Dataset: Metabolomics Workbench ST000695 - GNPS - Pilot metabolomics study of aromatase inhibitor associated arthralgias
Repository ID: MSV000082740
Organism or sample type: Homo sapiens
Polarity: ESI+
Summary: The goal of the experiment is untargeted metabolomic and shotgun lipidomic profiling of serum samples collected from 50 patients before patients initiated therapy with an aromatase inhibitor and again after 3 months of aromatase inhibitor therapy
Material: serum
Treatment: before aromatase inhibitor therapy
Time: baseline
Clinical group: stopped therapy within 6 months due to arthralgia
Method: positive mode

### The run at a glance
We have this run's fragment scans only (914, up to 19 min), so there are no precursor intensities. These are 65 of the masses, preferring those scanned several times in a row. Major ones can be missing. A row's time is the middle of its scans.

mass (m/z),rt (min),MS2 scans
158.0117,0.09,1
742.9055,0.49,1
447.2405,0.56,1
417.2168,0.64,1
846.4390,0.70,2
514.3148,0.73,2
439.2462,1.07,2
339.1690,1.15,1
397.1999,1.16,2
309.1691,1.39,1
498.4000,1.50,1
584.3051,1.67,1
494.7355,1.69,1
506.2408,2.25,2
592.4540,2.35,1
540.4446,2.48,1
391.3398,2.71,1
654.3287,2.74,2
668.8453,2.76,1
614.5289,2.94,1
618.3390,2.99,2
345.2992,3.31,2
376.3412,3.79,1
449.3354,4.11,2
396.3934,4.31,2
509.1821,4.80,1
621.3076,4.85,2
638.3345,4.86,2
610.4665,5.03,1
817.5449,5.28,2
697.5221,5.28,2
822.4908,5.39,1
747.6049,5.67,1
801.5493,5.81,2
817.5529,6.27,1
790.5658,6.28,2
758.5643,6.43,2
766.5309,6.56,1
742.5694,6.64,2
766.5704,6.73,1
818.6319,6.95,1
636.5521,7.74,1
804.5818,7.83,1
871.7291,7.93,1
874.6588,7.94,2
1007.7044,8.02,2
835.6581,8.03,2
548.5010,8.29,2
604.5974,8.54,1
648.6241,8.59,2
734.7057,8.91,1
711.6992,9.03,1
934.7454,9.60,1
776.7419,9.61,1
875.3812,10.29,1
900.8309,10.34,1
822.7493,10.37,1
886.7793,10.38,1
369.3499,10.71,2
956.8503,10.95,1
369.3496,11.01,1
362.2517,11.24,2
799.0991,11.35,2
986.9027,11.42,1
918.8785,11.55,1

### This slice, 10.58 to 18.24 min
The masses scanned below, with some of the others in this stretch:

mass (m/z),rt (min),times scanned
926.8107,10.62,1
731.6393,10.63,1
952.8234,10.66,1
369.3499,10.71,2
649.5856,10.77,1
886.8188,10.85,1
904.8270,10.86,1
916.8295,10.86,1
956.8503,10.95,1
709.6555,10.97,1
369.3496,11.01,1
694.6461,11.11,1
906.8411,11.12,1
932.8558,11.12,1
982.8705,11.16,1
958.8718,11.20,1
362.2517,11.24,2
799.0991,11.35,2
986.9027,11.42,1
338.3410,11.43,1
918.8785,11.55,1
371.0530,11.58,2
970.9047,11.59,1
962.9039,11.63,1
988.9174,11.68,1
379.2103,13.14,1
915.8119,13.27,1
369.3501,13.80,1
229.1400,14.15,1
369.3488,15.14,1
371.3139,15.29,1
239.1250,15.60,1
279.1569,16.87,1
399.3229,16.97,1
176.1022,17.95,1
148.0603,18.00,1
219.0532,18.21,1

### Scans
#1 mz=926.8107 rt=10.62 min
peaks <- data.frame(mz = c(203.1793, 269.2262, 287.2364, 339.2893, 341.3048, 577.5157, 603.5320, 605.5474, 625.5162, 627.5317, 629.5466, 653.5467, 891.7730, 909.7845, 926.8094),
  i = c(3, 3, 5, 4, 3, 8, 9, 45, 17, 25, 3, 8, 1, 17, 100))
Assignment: Precursor ion composition C59H108NO6+; no structure assigned.
Annotated peaks:
m/z 203.1793 C15H23+
m/z 269.2262 C20H29+
m/z 287.2364 C20H31O+
m/z 339.2893 C21H39O3+
m/z 341.3048 C21H41O3+
m/z 926.8094 C59H108NO6+ precursor

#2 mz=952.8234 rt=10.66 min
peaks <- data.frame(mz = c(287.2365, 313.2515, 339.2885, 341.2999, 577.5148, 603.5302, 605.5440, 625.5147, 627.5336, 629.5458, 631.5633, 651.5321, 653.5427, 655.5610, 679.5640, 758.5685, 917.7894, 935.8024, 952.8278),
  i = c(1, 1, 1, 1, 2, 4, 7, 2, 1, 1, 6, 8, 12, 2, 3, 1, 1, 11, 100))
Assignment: The ion is best explained as C61H110NO6+.
Annotated peaks:
m/z 287.2365 C20H31O+
m/z 313.2515 C22H33O+
m/z 339.2885 C21H39O3+
m/z 627.5336 C41H71O4+
m/z 651.5321 C43H71O4+
m/z 653.5427 C42H71NO4+•
m/z 679.5640 C45H75O4+
m/z 935.8024 C61H107O6+
m/z 952.8278 C61H110NO6+ precursor

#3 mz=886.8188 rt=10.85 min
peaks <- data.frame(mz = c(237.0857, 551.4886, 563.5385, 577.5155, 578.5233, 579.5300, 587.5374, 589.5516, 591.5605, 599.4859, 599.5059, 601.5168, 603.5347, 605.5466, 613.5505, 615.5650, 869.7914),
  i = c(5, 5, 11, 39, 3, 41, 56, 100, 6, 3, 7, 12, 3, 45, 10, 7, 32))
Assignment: Tentative composition C57H108NO5+. This ion alone may not settle the call.

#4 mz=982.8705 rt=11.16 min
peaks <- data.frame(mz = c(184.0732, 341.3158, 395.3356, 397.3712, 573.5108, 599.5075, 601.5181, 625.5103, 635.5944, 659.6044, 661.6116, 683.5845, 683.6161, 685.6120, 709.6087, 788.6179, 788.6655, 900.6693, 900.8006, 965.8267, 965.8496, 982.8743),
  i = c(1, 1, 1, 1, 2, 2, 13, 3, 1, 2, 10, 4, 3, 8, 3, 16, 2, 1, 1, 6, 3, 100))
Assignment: Level 4: C63H116NO6+.
Annotated peaks:
m/z 573.5108 C34H69O6+
m/z 599.5075 C39H67O4+
m/z 601.5181 C39H69O4+
m/z 625.5103 C40H67NO4+•
m/z 661.6116 C43H81O4+
m/z 683.5845 C44H77NO4+•
m/z 683.6161 C42H83O6+
m/z 685.6120 C45H81O4+
m/z 965.8496 C63H113O6+
m/z 982.8743 C63H116NO6+ precursor

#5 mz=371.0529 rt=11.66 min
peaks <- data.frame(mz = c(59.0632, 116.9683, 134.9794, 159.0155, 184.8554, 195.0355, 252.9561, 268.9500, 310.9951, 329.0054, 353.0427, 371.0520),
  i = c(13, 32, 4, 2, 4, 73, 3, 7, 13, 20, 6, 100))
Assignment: Likely metal adduct ion.

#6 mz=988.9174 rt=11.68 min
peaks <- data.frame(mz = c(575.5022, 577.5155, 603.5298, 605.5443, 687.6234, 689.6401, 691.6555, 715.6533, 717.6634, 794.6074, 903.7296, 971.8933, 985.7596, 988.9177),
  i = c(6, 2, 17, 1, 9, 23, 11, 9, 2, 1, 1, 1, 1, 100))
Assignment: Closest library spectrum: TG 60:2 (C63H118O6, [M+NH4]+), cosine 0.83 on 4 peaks; too weak to name it.

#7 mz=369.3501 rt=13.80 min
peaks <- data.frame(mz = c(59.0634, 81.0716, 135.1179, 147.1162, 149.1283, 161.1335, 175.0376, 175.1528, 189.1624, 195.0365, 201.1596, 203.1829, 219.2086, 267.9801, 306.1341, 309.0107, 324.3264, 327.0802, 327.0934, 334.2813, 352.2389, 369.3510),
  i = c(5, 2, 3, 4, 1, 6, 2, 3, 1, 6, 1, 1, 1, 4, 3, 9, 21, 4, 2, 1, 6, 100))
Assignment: Low-mass fragments fit 161.1335 C12H17+, 149.1283 C6H17N2O2+, 135.1179 C10H15+.

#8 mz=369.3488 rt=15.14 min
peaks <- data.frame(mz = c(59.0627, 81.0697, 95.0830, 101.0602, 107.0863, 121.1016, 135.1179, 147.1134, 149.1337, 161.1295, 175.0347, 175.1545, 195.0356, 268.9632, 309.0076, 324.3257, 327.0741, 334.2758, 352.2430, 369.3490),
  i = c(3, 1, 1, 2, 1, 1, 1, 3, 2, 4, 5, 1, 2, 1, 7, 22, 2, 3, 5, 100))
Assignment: Low-mass fragments fit 149.1337 C11H17+, 135.1179 C10H15+, 121.1016 C9H13+, 107.0863 C8H11+, 101.0602 C5H9O2+.

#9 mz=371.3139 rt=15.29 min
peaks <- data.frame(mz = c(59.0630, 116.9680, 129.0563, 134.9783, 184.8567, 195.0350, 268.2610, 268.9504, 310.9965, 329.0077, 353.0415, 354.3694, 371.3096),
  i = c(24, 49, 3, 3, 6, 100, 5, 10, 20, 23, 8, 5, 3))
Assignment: Tentative composition C22H43O4+. This spectrum alone may not be enough to confirm it. Some main peaks are unassigned, so the spectrum may be mixed.

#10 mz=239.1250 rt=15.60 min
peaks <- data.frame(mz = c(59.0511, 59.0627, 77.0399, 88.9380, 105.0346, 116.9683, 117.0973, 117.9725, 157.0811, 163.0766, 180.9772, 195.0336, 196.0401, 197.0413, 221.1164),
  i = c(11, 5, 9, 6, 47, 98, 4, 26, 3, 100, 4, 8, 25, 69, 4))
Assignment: C13H19O4+; most likely C13H18O4 as [M+H]+. No structure assigned.

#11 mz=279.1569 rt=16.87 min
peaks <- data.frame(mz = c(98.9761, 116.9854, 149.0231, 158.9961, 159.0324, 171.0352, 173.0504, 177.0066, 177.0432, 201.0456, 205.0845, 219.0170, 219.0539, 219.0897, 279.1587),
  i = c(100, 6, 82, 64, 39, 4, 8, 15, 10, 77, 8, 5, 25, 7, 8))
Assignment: Likely calcium adduct ion: CaC10H27N2O4+.

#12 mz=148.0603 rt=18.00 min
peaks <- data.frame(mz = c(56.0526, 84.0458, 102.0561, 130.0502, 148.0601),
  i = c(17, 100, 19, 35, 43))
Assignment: Precursor loses H2O to 130.0502, CH2O2 to 102.0561, CH2O2 + H2O to 84.0458. Low-mass fragments fit 130.0502 C5H8NO3+, 102.0561 C4H8NO2+.

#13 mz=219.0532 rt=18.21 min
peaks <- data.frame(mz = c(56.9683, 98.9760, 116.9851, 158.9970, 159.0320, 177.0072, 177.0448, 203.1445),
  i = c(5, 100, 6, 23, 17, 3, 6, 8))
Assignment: Likely metal adduct ion.

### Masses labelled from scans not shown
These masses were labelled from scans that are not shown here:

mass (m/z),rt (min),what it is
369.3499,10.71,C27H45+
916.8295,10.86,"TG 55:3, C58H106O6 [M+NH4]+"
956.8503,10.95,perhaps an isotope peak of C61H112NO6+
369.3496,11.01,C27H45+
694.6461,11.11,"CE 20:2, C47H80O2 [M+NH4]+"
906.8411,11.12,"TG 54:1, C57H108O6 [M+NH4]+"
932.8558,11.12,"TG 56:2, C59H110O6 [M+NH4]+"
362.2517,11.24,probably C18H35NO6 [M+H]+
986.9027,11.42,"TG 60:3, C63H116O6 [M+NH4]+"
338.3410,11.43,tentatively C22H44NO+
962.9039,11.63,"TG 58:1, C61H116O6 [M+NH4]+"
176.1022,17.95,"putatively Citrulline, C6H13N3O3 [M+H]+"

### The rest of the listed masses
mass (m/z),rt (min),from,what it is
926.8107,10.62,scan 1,C59H108NO6+
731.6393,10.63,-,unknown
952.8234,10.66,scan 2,C61H110NO6+
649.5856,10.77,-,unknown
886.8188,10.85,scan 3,tentatively C57H108NO5+
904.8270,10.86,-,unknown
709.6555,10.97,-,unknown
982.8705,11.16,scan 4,C63H116NO6+
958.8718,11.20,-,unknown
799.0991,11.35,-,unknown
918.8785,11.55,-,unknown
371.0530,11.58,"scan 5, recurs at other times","probably a metal adduct ion (perhaps background, or a peak's tail)"
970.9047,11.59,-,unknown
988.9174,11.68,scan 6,unknown
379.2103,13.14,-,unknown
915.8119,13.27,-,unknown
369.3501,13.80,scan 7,unknown
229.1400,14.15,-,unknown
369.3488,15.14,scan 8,unknown
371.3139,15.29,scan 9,tentatively C22H43O4+ (the spectrum may be mixed)
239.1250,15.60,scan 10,probably C13H18O4 [M+H]+
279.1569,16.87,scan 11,probably a calcium adduct ion
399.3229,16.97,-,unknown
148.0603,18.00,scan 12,unknown
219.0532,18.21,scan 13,probably a metal adduct ion